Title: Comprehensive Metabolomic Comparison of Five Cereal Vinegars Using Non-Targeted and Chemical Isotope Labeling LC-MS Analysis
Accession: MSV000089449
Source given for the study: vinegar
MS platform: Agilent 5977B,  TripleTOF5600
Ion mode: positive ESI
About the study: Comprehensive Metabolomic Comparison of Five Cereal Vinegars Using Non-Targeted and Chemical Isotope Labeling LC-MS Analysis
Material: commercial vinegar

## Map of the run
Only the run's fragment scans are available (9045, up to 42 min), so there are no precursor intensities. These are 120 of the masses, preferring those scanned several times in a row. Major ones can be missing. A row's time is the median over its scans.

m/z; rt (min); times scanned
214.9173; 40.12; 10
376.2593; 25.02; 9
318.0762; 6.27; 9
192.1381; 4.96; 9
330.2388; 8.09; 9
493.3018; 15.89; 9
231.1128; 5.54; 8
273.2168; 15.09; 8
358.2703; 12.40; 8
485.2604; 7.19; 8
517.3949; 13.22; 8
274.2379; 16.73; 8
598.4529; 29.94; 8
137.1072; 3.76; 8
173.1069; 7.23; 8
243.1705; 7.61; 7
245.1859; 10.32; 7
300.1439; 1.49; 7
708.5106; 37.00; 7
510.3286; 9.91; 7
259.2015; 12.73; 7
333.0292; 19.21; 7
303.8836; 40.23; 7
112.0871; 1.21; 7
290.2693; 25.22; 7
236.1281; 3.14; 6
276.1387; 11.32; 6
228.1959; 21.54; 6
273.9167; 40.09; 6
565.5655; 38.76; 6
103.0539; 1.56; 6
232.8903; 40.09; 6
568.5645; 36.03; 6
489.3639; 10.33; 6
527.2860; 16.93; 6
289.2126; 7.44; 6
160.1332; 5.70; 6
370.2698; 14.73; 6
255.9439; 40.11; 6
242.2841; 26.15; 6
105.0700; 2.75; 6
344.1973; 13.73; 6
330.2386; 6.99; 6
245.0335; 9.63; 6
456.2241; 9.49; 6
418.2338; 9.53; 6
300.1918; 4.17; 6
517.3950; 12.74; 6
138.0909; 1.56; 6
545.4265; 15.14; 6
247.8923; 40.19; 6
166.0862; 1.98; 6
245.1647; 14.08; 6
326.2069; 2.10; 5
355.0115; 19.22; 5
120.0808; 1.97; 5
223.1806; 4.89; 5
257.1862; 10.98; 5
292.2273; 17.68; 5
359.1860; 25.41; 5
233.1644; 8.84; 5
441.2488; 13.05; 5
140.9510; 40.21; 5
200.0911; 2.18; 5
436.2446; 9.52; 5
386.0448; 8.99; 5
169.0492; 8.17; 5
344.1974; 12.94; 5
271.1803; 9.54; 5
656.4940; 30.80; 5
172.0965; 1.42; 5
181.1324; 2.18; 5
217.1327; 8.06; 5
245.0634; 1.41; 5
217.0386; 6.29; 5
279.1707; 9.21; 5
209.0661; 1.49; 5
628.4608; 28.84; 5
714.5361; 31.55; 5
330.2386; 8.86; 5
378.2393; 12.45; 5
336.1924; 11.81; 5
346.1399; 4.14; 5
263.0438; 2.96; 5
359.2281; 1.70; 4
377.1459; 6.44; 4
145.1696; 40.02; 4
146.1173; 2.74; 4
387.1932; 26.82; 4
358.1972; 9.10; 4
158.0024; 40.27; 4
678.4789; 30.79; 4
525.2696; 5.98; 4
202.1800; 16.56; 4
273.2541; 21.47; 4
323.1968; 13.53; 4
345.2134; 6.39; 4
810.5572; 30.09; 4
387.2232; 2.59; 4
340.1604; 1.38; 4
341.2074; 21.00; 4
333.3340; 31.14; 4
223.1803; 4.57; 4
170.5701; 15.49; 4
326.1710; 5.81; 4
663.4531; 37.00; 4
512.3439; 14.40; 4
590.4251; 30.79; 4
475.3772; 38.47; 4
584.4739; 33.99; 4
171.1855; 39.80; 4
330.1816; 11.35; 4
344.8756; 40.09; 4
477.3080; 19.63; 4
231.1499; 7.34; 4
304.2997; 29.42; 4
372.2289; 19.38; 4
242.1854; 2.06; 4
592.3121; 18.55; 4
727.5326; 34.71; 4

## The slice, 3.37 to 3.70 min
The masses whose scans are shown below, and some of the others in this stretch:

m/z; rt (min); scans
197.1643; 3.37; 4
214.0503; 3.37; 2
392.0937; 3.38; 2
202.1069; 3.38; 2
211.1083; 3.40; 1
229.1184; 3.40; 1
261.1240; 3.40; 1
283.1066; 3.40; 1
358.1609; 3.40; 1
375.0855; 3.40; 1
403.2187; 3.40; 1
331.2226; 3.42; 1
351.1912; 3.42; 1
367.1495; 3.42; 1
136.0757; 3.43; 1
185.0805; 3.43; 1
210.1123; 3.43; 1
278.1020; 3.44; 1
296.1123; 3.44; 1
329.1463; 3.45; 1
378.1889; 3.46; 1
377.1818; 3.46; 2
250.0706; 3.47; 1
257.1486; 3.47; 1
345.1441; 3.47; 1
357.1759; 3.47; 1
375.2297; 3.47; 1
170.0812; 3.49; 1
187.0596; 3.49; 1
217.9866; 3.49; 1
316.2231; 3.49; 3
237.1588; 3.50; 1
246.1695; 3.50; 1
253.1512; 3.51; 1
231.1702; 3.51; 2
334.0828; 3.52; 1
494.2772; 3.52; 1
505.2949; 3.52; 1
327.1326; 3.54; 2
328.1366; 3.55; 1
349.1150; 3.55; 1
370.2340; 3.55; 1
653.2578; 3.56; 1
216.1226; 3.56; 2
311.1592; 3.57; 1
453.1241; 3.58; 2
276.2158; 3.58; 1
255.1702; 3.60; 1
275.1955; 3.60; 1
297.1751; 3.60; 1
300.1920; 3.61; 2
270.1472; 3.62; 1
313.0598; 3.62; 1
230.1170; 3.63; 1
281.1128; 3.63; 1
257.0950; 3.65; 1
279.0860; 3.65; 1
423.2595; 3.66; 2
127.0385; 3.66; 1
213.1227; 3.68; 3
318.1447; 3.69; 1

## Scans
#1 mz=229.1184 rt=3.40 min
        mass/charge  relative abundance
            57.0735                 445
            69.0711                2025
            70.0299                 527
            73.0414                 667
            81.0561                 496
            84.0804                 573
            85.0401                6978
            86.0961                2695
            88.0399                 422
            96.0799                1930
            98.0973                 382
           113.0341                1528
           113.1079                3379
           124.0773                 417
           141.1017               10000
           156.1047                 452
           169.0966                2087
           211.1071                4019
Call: Likely formula C10H16N2O4 ([M+H]+, ion C10H17N2O4+). Estimated probability 0.97. Likely class: Carboxylic acids and derivatives.
Ranked candidates for C10H16N2O4 [M+H]+: 10% 2-(5-butan-2-yl-3,6-dioxopiperazin-2-yl)acetic acid, CCC(C)C1NC(=O)C(CC(=O)O)NC1=O (in silico) | 9% CC(C)CC1NC(=O)C(CC(=O)O)NC1=O | 81% none of these
Peak formulas, by exact mass: 69.0711: C5H9+ | 70.0299: C3H4NO+ | 84.0804: C5H10N+ | 85.0401: C3H5N2O+ | 86.0961: C5H12N+ | 88.0399: C3H6NO2+ | 96.0799: C6H10N+ | 113.0341: C4H5N2O2+ | 113.1079: C6H13N2+ | 141.1017: C7H13N2O+ (loss of C3H4O3) | 169.0966: C8H13N2O2+ (loss of C2H4O2) | 211.1071: C10H15N2O3+ (loss of H2O)

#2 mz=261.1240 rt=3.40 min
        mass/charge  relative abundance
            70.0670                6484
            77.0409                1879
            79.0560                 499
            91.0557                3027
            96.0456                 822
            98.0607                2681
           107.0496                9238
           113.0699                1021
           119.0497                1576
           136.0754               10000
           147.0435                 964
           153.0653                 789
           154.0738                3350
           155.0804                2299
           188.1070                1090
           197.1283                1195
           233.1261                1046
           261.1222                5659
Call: [M+H]+ of C14H16N2O3: cyclo(tyrosyl-prolyl), O=C1NC(Cc2ccc(O)cc2)C(=O)N2CCCC12, or an isomer much like it. Estimated probability 0.96. Likely class: Carboxylic acids and derivatives.
Peak formulas, by exact mass: 96.0456: C5H6NO+ | 98.0607: C5H8NO+ | 107.0496: C7H7O+ | 119.0497: C8H7O+ | 136.0754: C8H10NO+ | 147.0435: C9H7O2+ | 153.0653: C7H9N2O2+ | 154.0738: C7H10N2O2+• | 188.1070: C12H14NO+ (loss of C2H3NO2) | 261.1222: precursor

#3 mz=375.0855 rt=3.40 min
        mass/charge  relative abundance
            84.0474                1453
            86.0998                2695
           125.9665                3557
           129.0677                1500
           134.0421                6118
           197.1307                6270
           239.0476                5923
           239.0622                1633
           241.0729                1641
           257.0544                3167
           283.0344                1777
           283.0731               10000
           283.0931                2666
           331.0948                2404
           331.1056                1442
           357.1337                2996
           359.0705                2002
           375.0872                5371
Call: Mass differences fit CO2 to 331.0948.

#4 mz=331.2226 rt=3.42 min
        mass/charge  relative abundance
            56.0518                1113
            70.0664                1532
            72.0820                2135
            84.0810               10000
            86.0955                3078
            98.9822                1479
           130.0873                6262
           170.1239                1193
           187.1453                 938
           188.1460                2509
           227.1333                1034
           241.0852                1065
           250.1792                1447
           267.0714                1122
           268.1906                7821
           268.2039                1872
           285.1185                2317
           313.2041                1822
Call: Ranked ion formulas (unconfirmed): C16H31N2O5+ 0.87. If right, neutral C16H30N2O5, [M+H]+. Assuming C16H31N2O5+: assigned ions: 268.1906 C15H26NO3+, 250.1792 C15H24NO2+, 187.1453 C9H19N2O2+, 130.0873 C6H12NO2+, 86.0955 C5H12N+, 84.0810 C5H10N+, 72.0820 C4H10N+, 70.0664 C4H8N+.

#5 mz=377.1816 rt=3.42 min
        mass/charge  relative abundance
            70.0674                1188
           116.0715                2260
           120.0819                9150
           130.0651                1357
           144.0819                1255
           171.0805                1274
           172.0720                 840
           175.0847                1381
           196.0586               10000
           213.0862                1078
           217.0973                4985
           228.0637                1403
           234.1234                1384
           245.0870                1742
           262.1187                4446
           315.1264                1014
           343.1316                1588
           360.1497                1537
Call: Likely formula C18H24N4O5 ([M+H]+, ion C18H25N4O5+). Estimated probability 0.98. Likely class: Carboxylic acids and derivatives.
Ranked candidates for C18H24N4O5 [M+H]+: 49% Phe-Asn-Pro, NC(=O)CC(NC(=O)C(N)Cc1ccccc1)C(=O)N1CCCC1C(=O)O | 51% none of these
Peak formulas, by exact mass: 116.0715: C5H10NO2+ | 120.0819: C8H10N+ | 130.0651: C9H8N+ | 144.0819: C10H10N+ | 171.0805: C12H11O+ | 172.0720: C6H10N3O3+ | 196.0586: C7H8N4O3+• | 213.0862: C9H13N2O4+ | 217.0973: C12H13N2O2+ | 228.0637: C11H8N4O2+• | 234.1234: C12H16N3O2+ | 245.0870: C8H13N4O5+ | 262.1187: C13H16N3O3+

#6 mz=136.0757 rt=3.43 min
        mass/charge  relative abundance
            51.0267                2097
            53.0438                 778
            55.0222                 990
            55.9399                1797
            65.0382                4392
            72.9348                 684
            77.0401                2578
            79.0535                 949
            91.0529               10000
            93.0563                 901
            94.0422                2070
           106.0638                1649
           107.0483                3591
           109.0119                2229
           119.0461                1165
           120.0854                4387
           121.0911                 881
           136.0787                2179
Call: Ion formula C8H10NO+; adduct and structure open. Possibly formed in the source.

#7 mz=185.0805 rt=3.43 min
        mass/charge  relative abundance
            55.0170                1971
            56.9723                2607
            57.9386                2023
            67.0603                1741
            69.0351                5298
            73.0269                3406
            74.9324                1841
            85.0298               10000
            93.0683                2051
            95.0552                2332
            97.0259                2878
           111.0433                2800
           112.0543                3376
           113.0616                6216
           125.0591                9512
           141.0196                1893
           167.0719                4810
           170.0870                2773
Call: Ion formula probably C9H13O4+. The call may need more than this one scan.

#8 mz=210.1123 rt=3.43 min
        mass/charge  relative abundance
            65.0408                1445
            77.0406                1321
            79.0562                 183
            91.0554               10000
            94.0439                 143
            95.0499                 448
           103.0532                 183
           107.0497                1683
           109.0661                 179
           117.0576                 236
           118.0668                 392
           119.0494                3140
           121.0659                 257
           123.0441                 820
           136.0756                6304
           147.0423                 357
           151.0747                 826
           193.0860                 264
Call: Tyrosine ethyl ester, CCOC(=O)C(N)Cc1ccc(O)cc1; C11H15NO3, [M+H]+. No standard was run. Estimated probability 0.91. Likely class: Carboxylic acids and derivatives.
Ranked candidates for C11H15NO3 [M+H]+: 91% Tyrosine ethyl ester, CCOC(=O)C(N)Cc1ccc(O)cc1 | 9% none of these
Peak formulas, by exact mass: 91.0554: C7H7+ benzyl/tropylium | 95.0499: C6H7O+ from *c1ccc(O)cc1 | 107.0497: C7H7O+ hydroxybenzyl | 119.0494: C8H7O+ (loss of C3H9NO2) | 123.0441: C7H7O2+ (loss of C4H9NO) | 136.0756: C8H10NO+ tyrosine immonium | 151.0747: C9H11O2+ (loss of C2H5NO)

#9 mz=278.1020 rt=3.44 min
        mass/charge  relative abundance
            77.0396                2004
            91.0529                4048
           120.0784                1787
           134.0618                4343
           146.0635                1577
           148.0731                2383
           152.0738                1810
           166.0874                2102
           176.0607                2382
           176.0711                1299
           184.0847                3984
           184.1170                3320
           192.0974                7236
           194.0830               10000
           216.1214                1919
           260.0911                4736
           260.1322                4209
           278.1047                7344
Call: Ion formula probably C14H16NO5+.

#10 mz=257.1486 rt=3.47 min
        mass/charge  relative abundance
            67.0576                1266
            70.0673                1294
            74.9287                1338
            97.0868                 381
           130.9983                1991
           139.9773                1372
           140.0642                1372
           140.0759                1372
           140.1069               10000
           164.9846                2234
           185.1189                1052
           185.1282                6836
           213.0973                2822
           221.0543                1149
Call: Ranked ion formulas (unconfirmed): C12H21N2O4+ 0.09.

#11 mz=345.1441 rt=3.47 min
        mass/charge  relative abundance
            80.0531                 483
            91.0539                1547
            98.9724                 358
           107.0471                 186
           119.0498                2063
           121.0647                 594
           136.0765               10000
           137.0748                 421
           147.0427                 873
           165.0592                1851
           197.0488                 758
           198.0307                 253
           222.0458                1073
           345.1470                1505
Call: Formula C18H20N2O5, ion [M+H]+. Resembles Tyr-Tyr (NC(Cc1ccc(O)cc1)C(=O)NC(Cc1ccc(O)cc1)C(=O)O) but not peak for peak; possibly an isomer. Belongs to Carboxylic acids and derivatives.
Peak formulas, by exact mass: 91.0539: C7H7+ | 119.0498: C8H7O+ | 121.0647: C8H9O+ | 136.0765: C8H10NO+ | 345.1470: precursor

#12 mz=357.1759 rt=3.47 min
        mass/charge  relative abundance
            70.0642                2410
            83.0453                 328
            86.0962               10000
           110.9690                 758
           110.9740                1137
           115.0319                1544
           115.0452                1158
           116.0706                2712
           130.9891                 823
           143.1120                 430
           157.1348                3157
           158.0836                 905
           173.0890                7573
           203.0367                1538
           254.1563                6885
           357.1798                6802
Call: Low-mass fragments fit 157.1348 C8H17N2O+, 116.0706 C5H10NO2+, 86.0962 C5H12N+, 70.0642 C4H8N+.

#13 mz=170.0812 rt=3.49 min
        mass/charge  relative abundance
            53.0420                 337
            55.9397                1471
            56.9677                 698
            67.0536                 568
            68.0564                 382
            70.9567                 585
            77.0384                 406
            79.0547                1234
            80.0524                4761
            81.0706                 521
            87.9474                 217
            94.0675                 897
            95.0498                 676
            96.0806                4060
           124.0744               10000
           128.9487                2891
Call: Likely formula C8H11NO3 ([M+H]+, ion C8H12NO3+).

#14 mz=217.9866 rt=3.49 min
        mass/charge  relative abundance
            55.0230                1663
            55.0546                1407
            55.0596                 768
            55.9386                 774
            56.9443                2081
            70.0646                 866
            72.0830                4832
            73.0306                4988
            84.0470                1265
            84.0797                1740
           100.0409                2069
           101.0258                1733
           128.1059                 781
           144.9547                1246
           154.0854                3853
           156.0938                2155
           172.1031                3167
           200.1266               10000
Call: Not annotated.

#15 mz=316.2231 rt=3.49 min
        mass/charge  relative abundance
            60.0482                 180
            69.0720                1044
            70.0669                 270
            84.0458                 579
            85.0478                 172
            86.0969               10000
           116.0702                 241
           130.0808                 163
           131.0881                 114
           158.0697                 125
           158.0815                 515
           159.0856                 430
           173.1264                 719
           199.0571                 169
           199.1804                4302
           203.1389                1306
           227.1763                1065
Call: Likely formula C15H29N3O4 ([M+H]+, ion C15H30N3O4+). Estimated probability 0.98. Likely class: Polypeptides.
Ranked candidates for C15H29N3O4 [M+H]+: 6% Ile-Ile-Ala, CCC(C)C(N)C(=O)NC(C(=O)NC(C)C(=O)O)C(C)CC | 6% Leu-Leu-Ala, CC(C)CC(N)C(=O)NC(CC(C)C)C(=O)NC(C)C(=O)O | 6% Ile-Leu-Ala, CCC(C)C(N)C(=O)NC(CC(C)C)C(=O)NC(C)C(=O)O | 5% Leu-Ile-Ala, CCC(C)C(NC(=O)C(N)CC(C)C)C(=O)NC(C)C(=O)O | 77% none of these
Peak formulas, by exact mass: 86.0969: C5H12N+ | 158.0815: C7H12NO3+ | 199.1804: C11H23N2O+ | 203.1389: C9H19N2O3+ | 227.1763: C12H23N2O2+ (loss of C3H7NO2)

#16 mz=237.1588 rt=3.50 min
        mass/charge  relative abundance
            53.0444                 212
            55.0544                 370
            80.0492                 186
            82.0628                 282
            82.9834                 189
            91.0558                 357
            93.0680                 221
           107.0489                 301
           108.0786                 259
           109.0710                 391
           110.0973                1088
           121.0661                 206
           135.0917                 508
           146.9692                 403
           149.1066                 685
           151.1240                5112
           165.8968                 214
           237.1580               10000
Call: Ranked ion formulas (unconfirmed): C13H21N2O2+ 0.28. Low-mass fragments fit 135.0917 C8H11N2+, 110.0973 C7H12N+, 55.0544 C4H7+.

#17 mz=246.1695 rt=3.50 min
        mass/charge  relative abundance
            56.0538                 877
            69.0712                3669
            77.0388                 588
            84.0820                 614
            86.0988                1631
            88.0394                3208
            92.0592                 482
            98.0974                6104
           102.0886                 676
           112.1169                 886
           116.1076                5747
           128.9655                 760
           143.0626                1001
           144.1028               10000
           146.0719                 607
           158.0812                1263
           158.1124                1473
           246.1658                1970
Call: Ion formula C12H24NO4+; adduct and structure open. Estimated probability 0.95. Likely class: Carboxylic acids and derivatives.
Peak formulas, by exact mass: 77.0388: C6H5+ | 84.0820: C5H10N+ | 88.0394: C3H6NO2+ | 98.0974: C6H12N+ | 116.1076: C6H14NO+ | 144.1028: C7H14NO2+ | 158.0812: C7H12NO3+ (loss of C5H12O)

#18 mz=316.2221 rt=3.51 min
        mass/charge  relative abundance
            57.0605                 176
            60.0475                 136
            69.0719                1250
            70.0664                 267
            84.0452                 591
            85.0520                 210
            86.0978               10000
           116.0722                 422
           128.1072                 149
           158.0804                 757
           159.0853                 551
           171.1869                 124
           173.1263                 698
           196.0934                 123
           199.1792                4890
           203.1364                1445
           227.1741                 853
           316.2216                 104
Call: Ion formula C15H30N3O4+; adduct and structure open. A better scan would help confirm this.

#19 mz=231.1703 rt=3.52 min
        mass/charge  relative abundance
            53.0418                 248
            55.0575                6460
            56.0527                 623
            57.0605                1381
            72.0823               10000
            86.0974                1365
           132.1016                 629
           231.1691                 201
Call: Ion formula probably C11H23N2O3+. The call may need more than this one scan. Some main peaks are unassigned, so the spectrum may be mixed.

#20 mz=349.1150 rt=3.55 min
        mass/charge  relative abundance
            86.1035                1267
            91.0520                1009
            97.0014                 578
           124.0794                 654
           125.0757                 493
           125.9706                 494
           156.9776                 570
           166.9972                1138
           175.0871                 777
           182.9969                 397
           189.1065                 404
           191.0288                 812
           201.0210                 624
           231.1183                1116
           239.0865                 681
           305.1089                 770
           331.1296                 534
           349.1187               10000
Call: Ion formula probably C15H22KN2O5+. Another ion of the same compound would help confirm this.

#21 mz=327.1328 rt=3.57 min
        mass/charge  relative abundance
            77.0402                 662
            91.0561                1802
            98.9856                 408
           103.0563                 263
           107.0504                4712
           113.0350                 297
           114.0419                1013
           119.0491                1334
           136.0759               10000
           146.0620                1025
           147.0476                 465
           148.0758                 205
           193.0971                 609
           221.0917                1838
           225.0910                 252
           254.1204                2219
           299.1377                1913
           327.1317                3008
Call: [M+H]+ of C18H18N2O4; probably O=C1NC(Cc2ccc(O)cc2)C(=O)NC1Cc1ccc(O)cc1 or a near isomer. Estimated probability 0.77. Likely class: Carboxylic acids and derivatives.
Peak formulas, by exact mass: 107.0504: C7H7O+ | 119.0491: C8H7O+ | 136.0759: C8H10NO+ | 193.0971: C10H13N2O2+ | 221.0917: C11H13N2O3+ | 299.1377: C17H19N2O3+ (loss of CO) | 327.1317: precursor

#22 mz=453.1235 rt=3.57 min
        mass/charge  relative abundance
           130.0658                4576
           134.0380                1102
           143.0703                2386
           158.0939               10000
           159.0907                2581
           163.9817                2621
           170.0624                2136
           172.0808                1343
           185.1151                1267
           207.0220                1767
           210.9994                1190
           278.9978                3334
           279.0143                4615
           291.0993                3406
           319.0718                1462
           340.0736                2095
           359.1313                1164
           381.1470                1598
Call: Low-mass fragments fit 130.0658 C9H8N+.

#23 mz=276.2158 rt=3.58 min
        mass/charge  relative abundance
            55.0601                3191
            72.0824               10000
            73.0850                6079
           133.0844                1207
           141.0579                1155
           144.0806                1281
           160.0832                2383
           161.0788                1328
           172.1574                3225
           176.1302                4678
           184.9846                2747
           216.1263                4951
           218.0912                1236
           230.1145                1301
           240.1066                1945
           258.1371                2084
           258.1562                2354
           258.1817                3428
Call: Not annotated.

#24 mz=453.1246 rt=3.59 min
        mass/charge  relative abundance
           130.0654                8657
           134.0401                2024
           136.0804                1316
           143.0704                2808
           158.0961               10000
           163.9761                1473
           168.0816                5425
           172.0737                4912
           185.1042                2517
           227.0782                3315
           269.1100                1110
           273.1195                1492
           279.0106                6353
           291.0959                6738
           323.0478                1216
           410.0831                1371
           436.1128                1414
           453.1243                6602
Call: Low-mass fragments fit 158.0961 C11H12N+, 130.0654 C9H8N+.

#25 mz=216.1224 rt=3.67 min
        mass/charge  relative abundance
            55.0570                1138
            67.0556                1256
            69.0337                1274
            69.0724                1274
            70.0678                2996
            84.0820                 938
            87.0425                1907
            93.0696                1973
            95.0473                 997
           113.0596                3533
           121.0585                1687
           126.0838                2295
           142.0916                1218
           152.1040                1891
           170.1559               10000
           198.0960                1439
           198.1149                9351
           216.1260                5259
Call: Low-mass fragments fit 93.0696 C7H9+, 84.0820 C5H10N+.

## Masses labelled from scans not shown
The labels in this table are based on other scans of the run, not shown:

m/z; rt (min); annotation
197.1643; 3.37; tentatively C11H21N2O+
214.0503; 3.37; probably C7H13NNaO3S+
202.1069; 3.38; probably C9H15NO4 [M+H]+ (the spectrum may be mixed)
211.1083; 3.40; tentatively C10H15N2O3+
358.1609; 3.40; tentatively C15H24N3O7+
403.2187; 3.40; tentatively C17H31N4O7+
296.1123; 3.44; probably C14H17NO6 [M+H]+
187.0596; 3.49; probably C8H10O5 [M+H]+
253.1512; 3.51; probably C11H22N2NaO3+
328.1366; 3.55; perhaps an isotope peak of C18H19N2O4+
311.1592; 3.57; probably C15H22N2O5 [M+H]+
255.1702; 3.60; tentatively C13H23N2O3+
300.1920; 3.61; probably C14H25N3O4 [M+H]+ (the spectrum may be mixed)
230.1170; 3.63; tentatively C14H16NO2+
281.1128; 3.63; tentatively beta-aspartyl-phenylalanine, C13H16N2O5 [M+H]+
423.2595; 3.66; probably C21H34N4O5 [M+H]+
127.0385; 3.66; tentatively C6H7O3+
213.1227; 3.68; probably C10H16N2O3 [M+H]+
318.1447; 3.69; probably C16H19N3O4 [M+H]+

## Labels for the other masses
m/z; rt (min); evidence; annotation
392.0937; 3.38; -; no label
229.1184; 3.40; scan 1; probably C10H16N2O4 [M+H]+
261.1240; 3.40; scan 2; cyclo(tyrosyl-prolyl) or an isomer, C14H16N2O3 [M+H]+
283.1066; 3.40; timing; probably [M+Na]+ of the molecule that gives 261.1240 (cyclo(tyrosyl-prolyl) or an isomer)
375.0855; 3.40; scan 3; no label
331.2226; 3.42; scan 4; no label
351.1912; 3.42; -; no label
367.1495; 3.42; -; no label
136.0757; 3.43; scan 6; probably C8H10NO+
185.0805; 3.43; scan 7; tentatively C9H13O4+
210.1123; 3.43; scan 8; Tyrosine ethyl ester, C11H15NO3 [M+H]+
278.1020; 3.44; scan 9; tentatively C14H16NO5+
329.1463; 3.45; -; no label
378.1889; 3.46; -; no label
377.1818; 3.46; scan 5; probably C18H24N4O5 [M+H]+
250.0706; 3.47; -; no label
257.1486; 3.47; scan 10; no label
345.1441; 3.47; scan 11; tentatively Tyr-Tyr or an isomer, C18H20N2O5 [M+H]+
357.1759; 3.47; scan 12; no label
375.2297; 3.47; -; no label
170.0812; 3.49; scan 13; probably C8H11NO3 [M+H]+
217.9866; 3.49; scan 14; no label
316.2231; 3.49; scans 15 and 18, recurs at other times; probably C15H29N3O4 [M+H]+ (perhaps background, or a peak's tail)
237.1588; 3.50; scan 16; no label
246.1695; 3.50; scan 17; C12H24NO4+
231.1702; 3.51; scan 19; tentatively C11H23N2O3+ (the spectrum may be mixed)
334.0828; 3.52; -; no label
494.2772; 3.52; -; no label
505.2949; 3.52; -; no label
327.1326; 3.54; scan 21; likely O=C1NC(Cc2ccc(O)cc2)C(=O)NC1Cc1ccc(O)cc1 or an isomer, C18H18N2O4 [M+H]+
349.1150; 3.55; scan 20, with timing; tentatively C15H22KN2O5+, though it may just be [M+Na]+ of the molecule that gives 327.1326 (likely O=C1NC(Cc2ccc(O)cc2)C(=O)NC1Cc1ccc(O)cc1 or an isomer)
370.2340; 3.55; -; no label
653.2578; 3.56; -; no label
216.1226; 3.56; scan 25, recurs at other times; no label (perhaps background, or a peak's tail)
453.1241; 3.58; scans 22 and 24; no label
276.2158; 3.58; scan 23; no label
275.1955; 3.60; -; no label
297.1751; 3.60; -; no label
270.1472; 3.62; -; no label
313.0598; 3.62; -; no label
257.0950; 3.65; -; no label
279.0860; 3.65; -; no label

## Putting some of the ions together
- At 3.40 min, 2 masses probably come from one molecule, cyclo(tyrosyl-prolyl) or an isomer (C14H16N2O3): 261.1240 [M+H]+ and 283.1066 [M+Na]+.